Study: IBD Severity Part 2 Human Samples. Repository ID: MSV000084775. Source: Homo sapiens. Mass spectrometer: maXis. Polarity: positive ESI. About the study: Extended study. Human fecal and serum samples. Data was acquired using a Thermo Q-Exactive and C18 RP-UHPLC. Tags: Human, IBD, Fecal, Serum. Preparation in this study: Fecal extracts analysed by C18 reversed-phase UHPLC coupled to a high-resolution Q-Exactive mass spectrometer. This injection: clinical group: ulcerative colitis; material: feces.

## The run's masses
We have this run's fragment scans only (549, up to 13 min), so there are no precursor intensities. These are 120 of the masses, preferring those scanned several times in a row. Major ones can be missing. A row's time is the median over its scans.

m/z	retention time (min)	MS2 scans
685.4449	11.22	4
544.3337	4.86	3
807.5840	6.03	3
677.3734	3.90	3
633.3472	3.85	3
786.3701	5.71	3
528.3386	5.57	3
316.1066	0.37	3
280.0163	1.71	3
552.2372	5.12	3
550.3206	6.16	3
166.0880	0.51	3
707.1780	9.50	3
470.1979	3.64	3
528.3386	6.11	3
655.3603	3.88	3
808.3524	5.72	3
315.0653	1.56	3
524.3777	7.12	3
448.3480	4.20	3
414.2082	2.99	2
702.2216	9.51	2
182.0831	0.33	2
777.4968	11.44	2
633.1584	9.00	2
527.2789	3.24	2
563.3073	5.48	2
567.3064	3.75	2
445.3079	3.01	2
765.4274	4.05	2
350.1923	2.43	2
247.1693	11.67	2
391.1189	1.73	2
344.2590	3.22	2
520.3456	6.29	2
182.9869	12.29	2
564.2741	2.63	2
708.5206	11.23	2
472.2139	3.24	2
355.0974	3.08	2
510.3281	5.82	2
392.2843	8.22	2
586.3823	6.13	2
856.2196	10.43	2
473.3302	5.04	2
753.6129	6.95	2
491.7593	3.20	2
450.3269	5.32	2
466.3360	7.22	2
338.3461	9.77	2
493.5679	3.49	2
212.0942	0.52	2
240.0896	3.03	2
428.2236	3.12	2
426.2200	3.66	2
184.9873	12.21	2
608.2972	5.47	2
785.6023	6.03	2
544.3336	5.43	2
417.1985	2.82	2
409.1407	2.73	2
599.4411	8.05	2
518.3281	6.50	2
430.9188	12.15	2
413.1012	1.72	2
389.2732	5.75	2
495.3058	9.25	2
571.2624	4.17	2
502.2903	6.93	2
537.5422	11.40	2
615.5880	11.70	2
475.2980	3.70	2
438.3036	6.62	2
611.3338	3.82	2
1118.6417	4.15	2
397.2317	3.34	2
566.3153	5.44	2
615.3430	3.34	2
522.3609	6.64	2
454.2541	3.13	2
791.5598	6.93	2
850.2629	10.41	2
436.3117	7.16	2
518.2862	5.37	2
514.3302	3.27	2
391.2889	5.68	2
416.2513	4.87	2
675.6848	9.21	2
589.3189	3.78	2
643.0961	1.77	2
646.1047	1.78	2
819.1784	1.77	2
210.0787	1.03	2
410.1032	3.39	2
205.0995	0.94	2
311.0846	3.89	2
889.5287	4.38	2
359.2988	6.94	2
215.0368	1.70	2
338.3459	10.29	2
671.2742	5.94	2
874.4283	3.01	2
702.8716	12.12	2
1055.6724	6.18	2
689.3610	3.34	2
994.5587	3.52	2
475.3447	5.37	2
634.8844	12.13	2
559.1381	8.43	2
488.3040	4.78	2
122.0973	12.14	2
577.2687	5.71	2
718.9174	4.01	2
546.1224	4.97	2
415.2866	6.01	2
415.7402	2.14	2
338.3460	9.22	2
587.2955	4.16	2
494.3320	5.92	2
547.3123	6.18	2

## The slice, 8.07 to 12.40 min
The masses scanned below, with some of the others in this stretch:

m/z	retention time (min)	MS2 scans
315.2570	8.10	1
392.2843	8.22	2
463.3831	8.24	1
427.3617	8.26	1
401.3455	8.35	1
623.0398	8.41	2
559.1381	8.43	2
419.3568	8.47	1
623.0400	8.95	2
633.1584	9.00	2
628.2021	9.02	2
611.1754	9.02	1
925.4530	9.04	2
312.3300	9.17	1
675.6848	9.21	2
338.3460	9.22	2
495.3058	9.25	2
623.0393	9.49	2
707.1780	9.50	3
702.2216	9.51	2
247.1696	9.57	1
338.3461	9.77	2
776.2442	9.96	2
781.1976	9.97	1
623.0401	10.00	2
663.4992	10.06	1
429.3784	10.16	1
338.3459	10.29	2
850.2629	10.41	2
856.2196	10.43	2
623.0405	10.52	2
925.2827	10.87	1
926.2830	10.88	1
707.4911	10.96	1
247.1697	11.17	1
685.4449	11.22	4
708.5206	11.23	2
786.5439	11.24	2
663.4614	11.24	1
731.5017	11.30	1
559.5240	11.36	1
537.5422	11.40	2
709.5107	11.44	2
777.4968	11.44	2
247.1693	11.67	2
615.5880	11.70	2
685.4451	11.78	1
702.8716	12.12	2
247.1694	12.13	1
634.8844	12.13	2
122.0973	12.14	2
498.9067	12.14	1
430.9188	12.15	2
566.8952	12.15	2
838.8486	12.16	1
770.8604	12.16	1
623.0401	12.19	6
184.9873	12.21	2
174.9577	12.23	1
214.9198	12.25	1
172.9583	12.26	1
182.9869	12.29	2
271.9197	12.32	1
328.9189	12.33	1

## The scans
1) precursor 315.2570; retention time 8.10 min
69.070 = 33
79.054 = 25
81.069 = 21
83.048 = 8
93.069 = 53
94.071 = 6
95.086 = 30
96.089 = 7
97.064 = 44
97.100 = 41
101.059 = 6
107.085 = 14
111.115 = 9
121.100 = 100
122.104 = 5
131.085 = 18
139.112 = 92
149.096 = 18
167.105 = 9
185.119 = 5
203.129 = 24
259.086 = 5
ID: [M+H]+ of C18H34O4; best candidate, uncertain: Dibutyl sebacate, CCCCOC(=O)CCCCCCCCC(=O)OCCCC.
Chance of each structure for C18H34O4 [M+H]+:
- Dibutyl sebacate, CCCCOC(=O)CCCCCCCCC(=O)OCCCC, p=58%
- not listed, p=42%
Fragment ions:
- m/z 167.105 C10H15O2+
- m/z 149.096 C10H13O+
- m/z 139.112 C9H15O+
- m/z 131.085 C10H11+
- m/z 121.100 C9H13+
- m/z 111.115 C8H15+
- m/z 107.085 C8H11+
- m/z 101.059 C5H9O2+
- m/z 97.100 C7H13+
- m/z 97.064 C6H9O+
- m/z 95.086 C7H11+
- m/z 93.069 C7H9+
- m/z 83.048 C5H7O+
- m/z 81.069 C6H9+
- m/z 79.054 C6H7+
- m/z 69.070 C5H9+

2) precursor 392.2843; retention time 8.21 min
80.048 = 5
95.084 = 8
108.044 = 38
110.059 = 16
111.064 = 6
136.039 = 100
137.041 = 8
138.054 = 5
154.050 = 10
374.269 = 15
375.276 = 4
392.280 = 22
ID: Likely 5-(hexadecanoylamino)-2-hydroxybenzoic acid, CCCCCCCCCCCCCCCC(=O)Nc1ccc(O)c(C(=O)O)c1 or a close isomer (C23H37NO4, [M+H]+). Class: Benzene and substituted derivatives.
Fragment ions:
- m/z 392.280 precursor
- m/z 374.269 C23H36NO3+ loss of H2O
- m/z 154.050 C7H8NO3+
- m/z 138.054 C7H8NO2+
- m/z 136.039 C7H6NO2+
- m/z 110.059 C6H8NO+
- m/z 108.044 C6H6NO+
- m/z 95.084 C7H11+
- m/z 80.048 C5H6N+

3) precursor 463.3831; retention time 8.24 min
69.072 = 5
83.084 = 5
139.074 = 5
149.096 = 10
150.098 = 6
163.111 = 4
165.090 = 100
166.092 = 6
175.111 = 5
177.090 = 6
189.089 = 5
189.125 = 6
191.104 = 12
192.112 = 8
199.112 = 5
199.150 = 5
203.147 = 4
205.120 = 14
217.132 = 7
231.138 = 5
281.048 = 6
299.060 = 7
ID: C29H51O4+; most likely C29H50O4 as [M+H]+. No structure assigned. This scan alone may not settle the call.
Chance of each structure for C29H50O4 [M+H]+:
- Cc1c(C)c2c(c(C)c1O)CCC(C)(CCCC(C)CCCC(C)(O)CCCC(C)(C)O)O2, p=18%
- Cc1c(C)c2c(c(C)c1O)CCC(C)(CCCC(C)CC(O)CC(C)CCCC(C)(C)O)O2, p=6%
- not listed, p=76%
Fragment ions:
- m/z 231.138 C15H19O2+
- m/z 205.120 C13H17O2+
- m/z 199.112 C14H15O+
- m/z 191.104 C12H15O2+
- m/z 189.125 C13H17O+
- m/z 189.089 C12H13O2+
- m/z 177.090 C11H13O2+
- m/z 175.111 C12H15O+
- m/z 165.090 C10H13O2+
- m/z 163.111 C11H15O+
- m/z 149.096 C10H13O+
- m/z 139.074 C8H11O2+
- m/z 83.084 C6H11+

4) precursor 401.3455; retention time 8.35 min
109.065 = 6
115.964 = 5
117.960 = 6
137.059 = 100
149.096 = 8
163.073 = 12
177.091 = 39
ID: The ion is C27H45O2+. This scan alone may not settle the call.
Chance of each structure for C27H44O2 [M+H]+:
- CC(=CCCC1(C)CCc2cc(O)cc(C)c2O1)CCCC(C)CCCC(C)C, p=28%
- not listed, p=72%
Fragment ions:
- m/z 177.091 C11H13O2+
- m/z 163.073 C10H11O2+
- m/z 149.096 C10H13O+
- m/z 137.059 C8H9O2+
- m/z 109.065 C7H9O+

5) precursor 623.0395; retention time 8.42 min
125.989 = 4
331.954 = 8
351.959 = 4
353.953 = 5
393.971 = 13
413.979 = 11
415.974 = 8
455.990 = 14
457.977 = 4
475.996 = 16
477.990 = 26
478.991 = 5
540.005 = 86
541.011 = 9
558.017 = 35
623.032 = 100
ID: Reads as inorganic or metal-containing ion. This scan alone may not settle the call.

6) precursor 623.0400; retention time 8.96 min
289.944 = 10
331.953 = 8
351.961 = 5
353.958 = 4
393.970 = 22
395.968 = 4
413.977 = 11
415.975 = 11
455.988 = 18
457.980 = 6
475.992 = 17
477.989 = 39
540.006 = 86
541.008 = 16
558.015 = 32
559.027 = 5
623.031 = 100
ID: Reads as inorganic or metal-containing ion. This scan alone may not settle the call.

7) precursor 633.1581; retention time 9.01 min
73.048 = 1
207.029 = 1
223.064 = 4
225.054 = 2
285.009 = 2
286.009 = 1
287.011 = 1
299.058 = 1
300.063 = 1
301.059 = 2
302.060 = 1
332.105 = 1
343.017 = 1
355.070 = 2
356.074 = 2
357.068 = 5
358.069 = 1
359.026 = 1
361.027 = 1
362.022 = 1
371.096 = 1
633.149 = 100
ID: Reads as siloxane background ion.

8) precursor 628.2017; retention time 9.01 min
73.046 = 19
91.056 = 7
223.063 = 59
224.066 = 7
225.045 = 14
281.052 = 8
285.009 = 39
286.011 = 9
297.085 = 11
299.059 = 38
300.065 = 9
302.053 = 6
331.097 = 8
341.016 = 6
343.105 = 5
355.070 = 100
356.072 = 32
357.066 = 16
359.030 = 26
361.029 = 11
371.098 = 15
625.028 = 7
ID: Reads as siloxane background ion.

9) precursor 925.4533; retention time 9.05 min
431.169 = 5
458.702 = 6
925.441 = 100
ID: Tentative composition C44H70NaO19+. This scan alone may not settle the call.

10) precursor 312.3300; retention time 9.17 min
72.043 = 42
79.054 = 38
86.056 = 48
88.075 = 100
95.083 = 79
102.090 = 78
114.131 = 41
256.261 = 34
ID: C20H42NO+; most likely C20H41NO as [M+H]+. No structure assigned. This scan alone may not settle the call.
Chance of each structure for C20H41NO [M+H]+:
- Icosanamide, CCCCCCCCCCCCCCCCCCCC(N)=O, p=16%
- not listed, p=84%
Fragment ions:
- m/z 256.261 C16H34NO+ loss of C4H8
- m/z 102.090 C5H12NO+
- m/z 95.083 C7H11+
- m/z 88.075 C4H10NO+
- m/z 79.054 C6H7+
- m/z 72.043 C3H6NO+

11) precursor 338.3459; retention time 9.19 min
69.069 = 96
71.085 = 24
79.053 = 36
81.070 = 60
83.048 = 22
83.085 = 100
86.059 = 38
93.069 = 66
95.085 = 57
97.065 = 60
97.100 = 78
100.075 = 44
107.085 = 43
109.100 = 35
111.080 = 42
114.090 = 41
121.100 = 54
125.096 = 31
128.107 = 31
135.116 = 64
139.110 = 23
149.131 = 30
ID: C22H44NO+; most likely C22H43NO as [M+H]+. No structure assigned. This scan alone may not settle the call.
Fragment ions:
- m/z 149.131 C11H17+
- m/z 139.110 C9H15O+
- m/z 135.116 C10H15+
- m/z 128.107 C7H14NO+
- m/z 125.096 C8H13O+
- m/z 121.100 C9H13+
- m/z 114.090 C6H12NO+
- m/z 111.080 C7H11O+
- m/z 109.100 C8H13+
- m/z 107.085 C8H11+
- m/z 100.075 C5H10NO+
- m/z 97.100 C7H13+
- m/z 97.065 C6H9O+
- m/z 95.085 C7H11+
- m/z 93.069 C7H9+
- m/z 86.059 C4H8NO+
- m/z 83.085 C6H11+
- m/z 83.048 C5H7O+
- m/z 81.070 C6H9+
- m/z 79.053 C6H7+
- m/z 71.085 C5H11+
- m/z 69.069 C5H9+

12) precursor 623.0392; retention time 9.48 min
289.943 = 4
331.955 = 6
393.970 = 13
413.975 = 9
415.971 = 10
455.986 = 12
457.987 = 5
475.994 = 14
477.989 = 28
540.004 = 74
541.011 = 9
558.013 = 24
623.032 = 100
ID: Reads as inorganic or metal-containing ion. This scan alone may not settle the call.

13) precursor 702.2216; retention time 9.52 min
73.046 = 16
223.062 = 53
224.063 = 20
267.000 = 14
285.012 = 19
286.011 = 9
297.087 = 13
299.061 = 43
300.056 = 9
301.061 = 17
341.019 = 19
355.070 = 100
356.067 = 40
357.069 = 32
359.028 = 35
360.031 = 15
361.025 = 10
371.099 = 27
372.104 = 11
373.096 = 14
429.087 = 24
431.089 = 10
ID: Reads as siloxane background ion.

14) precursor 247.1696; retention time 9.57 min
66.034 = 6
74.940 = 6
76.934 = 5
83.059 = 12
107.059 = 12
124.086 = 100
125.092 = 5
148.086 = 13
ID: Tentative composition C12H19N6+.
Fragment ions:
- m/z 148.086 C8H10N3+ loss of C4H9N3
- m/z 124.086 C6H10N3+
- m/z 107.059 C6H7N2+
- m/z 83.059 C4H7N2+
- m/z 66.034 C4H4N+

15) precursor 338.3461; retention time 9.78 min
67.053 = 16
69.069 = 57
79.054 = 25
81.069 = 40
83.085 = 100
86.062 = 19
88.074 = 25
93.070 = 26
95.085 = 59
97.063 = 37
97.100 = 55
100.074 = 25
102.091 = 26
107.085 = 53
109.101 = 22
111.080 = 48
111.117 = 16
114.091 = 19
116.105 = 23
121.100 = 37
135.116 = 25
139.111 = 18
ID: Likely the lipid FA 22:1 amide (C22H43NO, [M+H]+).
Fragment ions:
- m/z 139.111 C9H15O+
- m/z 135.116 C10H15+
- m/z 121.100 C9H13+
- m/z 116.105 C6H14NO+
- m/z 114.091 C6H12NO+
- m/z 111.117 C8H15+
- m/z 111.080 C7H11O+
- m/z 109.101 C8H13+
- m/z 107.085 C8H11+
- m/z 102.091 C5H12NO+
- m/z 100.074 C5H10NO+
- m/z 97.100 C7H13+
- m/z 97.063 C6H9O+
- m/z 95.085 C7H11+
- m/z 93.070 C7H9+
- m/z 88.074 C4H10NO+
- m/z 83.085 C6H11+
- m/z 81.069 C6H9+
- m/z 79.054 C6H7+
- m/z 69.069 C5H9+
- m/z 67.053 C5H7+

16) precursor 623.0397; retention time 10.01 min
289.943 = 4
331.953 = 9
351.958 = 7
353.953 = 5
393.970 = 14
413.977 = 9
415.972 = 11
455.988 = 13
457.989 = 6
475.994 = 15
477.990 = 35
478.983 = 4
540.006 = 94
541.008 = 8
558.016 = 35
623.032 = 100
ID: Reads as inorganic or metal-containing ion. This scan alone may not settle the call.

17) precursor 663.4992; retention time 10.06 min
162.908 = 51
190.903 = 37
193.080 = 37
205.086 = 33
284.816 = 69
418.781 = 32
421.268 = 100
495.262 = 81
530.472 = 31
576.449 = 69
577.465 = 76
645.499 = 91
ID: The ion is C36H68N2NaO7+. This scan alone may not settle the call.

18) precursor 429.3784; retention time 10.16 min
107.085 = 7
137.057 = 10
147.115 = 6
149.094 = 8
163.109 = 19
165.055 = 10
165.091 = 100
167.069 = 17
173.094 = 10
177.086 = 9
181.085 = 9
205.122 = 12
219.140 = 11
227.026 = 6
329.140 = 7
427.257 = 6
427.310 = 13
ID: Tentative composition C29H49O2+. This scan alone may not settle the call.
Fragment ions:
- m/z 205.122 C13H17O2+
- m/z 173.094 C12H13O+
- m/z 165.091 C10H13O2+
- m/z 163.109 C11H15O+
- m/z 149.094 C10H13O+
- m/z 147.115 C11H15+
- m/z 107.085 C8H11+

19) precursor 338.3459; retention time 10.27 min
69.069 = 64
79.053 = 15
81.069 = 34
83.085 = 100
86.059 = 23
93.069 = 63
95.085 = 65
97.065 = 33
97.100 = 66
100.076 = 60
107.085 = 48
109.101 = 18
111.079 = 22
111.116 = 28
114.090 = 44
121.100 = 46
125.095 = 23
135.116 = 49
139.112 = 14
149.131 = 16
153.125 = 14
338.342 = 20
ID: Likely the lipid FA 22:1 amide (C22H43NO, [M+H]+).
Fragment ions:
- m/z 338.342 precursor
- m/z 153.125 C10H17O+
- m/z 149.131 C11H17+
- m/z 139.112 C9H15O+
- m/z 135.116 C10H15+
- m/z 125.095 C8H13O+
- m/z 121.100 C9H13+
- m/z 114.090 C6H12NO+
- m/z 111.116 C8H15+
- m/z 111.079 C7H11O+
- m/z 109.101 C8H13+
- m/z 107.085 C8H11+
- m/z 100.076 C5H10NO+
- m/z 97.100 C7H13+
- m/z 97.065 C6H9O+
- m/z 95.085 C7H11+
- m/z 93.069 C7H9+
- m/z 86.059 C4H8NO+
- m/z 83.085 C6H11+
- m/z 81.069 C6H9+
- m/z 79.053 C6H7+
- m/z 69.069 C5H9+

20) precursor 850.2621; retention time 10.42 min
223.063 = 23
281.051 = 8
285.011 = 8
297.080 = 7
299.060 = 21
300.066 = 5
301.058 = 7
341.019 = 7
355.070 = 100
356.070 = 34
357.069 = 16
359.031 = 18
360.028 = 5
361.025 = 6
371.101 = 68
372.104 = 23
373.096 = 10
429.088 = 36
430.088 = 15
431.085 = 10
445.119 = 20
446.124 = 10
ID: Reads as siloxane background ion.

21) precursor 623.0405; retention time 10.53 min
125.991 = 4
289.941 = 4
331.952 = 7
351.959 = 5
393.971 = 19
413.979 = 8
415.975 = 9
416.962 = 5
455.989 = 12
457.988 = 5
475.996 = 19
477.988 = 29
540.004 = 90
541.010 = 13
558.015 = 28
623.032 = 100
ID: Reads as inorganic or metal-containing ion. This scan alone may not settle the call.

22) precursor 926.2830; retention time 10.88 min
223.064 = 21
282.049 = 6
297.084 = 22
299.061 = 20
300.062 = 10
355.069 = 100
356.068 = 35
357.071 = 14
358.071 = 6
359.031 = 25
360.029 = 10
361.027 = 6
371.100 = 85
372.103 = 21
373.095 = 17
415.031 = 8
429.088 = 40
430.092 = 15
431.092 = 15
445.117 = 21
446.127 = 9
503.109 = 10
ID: Reads as siloxane background ion.

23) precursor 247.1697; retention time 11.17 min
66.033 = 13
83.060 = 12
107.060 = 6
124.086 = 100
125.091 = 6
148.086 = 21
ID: Tentative composition C12H19N6+.
Fragment ions:
- m/z 148.086 C8H10N3+ loss of C4H9N3
- m/z 124.086 C6H10N3+
- m/z 107.060 C6H7N2+
- m/z 83.060 C4H7N2+
- m/z 66.033 C4H4N+

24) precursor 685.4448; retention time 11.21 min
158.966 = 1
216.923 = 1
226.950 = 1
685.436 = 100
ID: The ion is C42H63NaO4P+. This ion alone may not settle the call.

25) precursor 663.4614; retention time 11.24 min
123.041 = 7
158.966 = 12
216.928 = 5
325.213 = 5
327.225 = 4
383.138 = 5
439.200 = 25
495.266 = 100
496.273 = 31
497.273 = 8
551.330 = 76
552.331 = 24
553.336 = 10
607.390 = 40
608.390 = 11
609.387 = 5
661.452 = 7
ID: [M+H]+ of C42H63O4P, probably Tris(2,4-di-tert-butylphenyl)phosphate, CC(C)(C)c1ccc(OP(=O)(Oc2ccc(C(C)(C)C)cc2C(C)(C)C)Oc2ccc(C(C)(C)C)cc2C(C)(C)C)c(C(C)(C)C)c1.
Chance of each structure for C42H63O4P [M+H]+:
- Tris(2,4-di-tert-butylphenyl)phosphate, CC(C)(C)c1ccc(OP(=O)(Oc2ccc(C(C)(C)C)cc2C(C)(C)C)Oc2ccc(C(C)(C)C)cc2C(C)(C)C)c(C(C)(C)C)c1, p=83%
- not listed, p=17%
Fragment ions:
- m/z 607.390 C38H56O4P+ loss of C4H8
- m/z 551.330 C34H48O4P+
- m/z 495.266 C30H40O4P+
- m/z 439.200 C26H32O4P+
- m/z 383.138 C22H24O4P+

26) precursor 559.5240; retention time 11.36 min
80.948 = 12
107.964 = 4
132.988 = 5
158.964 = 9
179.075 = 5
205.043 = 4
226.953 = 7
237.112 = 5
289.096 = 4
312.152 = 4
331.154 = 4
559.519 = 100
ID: Reads as inorganic or metal-containing ion. This scan alone may not settle the call.

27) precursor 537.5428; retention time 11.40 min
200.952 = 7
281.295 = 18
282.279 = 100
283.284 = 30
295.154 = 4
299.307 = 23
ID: [M+H]+ of C34H68N2O2; a weak lead is N-[2-(hexadecanoylamino)ethyl]hexadecanamide, CCCCCCCCCCCCCCCC(=O)NCCNC(=O)CCCCCCCCCCCCCCC or something close to it.
Fragment ions:
- m/z 299.307 C18H39N2O+
- m/z 282.279 C18H36NO+
- m/z 281.295 C18H37N2+

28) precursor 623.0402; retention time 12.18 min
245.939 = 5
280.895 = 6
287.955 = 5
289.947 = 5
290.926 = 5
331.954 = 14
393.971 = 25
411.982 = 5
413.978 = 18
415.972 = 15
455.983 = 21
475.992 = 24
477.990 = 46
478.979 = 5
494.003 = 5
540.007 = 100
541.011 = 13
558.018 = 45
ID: Reads as inorganic or metal-containing ion. This scan alone may not settle the call.

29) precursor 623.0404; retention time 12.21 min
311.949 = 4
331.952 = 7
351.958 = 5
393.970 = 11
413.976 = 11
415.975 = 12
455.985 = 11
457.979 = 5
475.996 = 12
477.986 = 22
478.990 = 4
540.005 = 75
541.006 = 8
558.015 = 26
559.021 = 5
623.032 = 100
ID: Reads as inorganic or metal-containing ion. This scan alone may not settle the call.

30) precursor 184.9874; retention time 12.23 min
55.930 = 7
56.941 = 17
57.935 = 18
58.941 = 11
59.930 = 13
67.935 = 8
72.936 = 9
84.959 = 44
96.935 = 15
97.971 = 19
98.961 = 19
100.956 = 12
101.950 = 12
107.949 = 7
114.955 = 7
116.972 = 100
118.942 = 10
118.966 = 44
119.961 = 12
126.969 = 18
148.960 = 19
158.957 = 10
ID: Reads as inorganic or metal-containing ion.

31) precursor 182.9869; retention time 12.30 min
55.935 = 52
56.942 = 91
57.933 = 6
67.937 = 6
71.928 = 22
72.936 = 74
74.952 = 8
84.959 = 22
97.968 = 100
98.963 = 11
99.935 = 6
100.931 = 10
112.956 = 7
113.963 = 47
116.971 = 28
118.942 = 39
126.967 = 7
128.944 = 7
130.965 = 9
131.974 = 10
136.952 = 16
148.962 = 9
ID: Reads as inorganic or metal-containing ion.

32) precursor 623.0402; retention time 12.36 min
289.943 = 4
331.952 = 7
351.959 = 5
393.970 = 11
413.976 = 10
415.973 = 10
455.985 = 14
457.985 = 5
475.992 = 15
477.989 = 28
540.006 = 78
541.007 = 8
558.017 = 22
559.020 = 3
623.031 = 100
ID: Reads as inorganic or metal-containing ion. This scan alone may not settle the call.

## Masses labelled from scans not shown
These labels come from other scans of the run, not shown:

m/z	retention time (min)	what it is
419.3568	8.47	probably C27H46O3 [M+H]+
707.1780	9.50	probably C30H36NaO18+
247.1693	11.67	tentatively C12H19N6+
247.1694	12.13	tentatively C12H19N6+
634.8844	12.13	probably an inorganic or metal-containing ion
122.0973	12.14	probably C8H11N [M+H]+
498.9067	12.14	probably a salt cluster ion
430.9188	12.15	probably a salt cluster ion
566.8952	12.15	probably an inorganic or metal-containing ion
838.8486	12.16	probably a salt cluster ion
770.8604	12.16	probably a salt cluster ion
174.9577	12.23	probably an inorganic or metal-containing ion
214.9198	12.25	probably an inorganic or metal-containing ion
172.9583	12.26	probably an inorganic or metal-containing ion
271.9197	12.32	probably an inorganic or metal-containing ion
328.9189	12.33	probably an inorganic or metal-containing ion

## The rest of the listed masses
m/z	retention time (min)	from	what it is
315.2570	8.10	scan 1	tentatively Dibutyl sebacate, C18H34O4 [M+H]+, usually a lab contaminant
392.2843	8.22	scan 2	likely 5-(hexadecanoylamino)-2-hydroxybenzoic acid or an isomer, C23H37NO4 [M+H]+
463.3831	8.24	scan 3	probably C29H50O4 [M+H]+
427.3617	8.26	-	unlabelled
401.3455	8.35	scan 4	probably C27H45O2+
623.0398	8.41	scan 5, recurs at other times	probably an inorganic or metal-containing ion (perhaps background, or a peak's tail)
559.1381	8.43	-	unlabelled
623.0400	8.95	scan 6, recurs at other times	probably an inorganic or metal-containing ion (perhaps background, or a peak's tail)
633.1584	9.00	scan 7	probably a siloxane background ion
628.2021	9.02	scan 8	probably a siloxane background ion
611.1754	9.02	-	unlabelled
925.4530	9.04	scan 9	tentatively C44H70NaO19+
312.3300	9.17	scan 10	probably C20H41NO [M+H]+
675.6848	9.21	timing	probably [2M+H]+ of the molecule that gives 338.3460 (C22H43NO)
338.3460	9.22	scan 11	probably C22H43NO [M+H]+
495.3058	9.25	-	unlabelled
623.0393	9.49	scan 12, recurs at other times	probably an inorganic or metal-containing ion (perhaps background, or a peak's tail)
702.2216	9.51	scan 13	probably a siloxane background ion
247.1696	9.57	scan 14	tentatively C12H19N6+
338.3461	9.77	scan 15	likely FA 22:1 amide, C22H43NO [M+H]+, usually a lab contaminant
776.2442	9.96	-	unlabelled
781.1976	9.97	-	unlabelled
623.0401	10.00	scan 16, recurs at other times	probably an inorganic or metal-containing ion (perhaps background, or a peak's tail)
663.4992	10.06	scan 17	probably C36H68N2NaO7+
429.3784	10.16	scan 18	tentatively C29H49O2+
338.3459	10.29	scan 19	likely FA 22:1 amide, C22H43NO [M+H]+, usually a lab contaminant
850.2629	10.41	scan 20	probably a siloxane background ion
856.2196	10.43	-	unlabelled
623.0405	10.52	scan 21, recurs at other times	probably an inorganic or metal-containing ion (perhaps background, or a peak's tail)
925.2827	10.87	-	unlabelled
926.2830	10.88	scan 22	probably a siloxane background ion
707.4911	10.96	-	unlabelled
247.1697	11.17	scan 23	tentatively C12H19N6+
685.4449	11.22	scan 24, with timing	probably [M+Na]+ of the molecule that gives 663.4614 (likely Tris(2,4-di-tert-butylphenyl)phosphate), usually a lab contaminant
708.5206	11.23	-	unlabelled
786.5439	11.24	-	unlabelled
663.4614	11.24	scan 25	likely Tris(2,4-di-tert-butylphenyl)phosphate, C42H63O4P [M+H]+, usually a lab contaminant
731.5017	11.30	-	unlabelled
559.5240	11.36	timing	probably [M+Na]+ of the molecule that gives 537.5422 (tentatively N-[2-(hexadecanoylamino)ethyl]hexadecanamide or an isomer), usually a lab contaminant
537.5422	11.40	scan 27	tentatively N-[2-(hexadecanoylamino)ethyl]hexadecanamide or an isomer, C34H68N2O2 [M+H]+, usually a lab contaminant
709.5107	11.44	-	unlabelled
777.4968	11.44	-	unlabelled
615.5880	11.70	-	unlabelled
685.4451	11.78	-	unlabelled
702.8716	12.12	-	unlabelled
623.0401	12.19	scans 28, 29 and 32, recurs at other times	probably an inorganic or metal-containing ion (perhaps background, or a peak's tail)
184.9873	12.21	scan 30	probably an inorganic or metal-containing ion
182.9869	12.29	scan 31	probably an inorganic or metal-containing ion

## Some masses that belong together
- At 9.22 min, 2 masses probably come from one molecule, C22H43NO: 338.3460 [M+H]+ and 675.6848 [2M+H]+.
- At 11.24 min, 2 masses probably come from one molecule, likely Tris(2,4-di-tert-butylphenyl)phosphate (C42H63O4P), usually a lab contaminant: 663.4614 [M+H]+ and 685.4449 [M+Na]+.
- At 11.40 min, 2 masses probably come from one molecule, tentatively N-[2-(hexadecanoylamino)ethyl]hexadecanamide or an isomer (C34H68N2O2), usually a lab contaminant: 537.5422 [M+H]+ and 559.5240 [M+Na]+.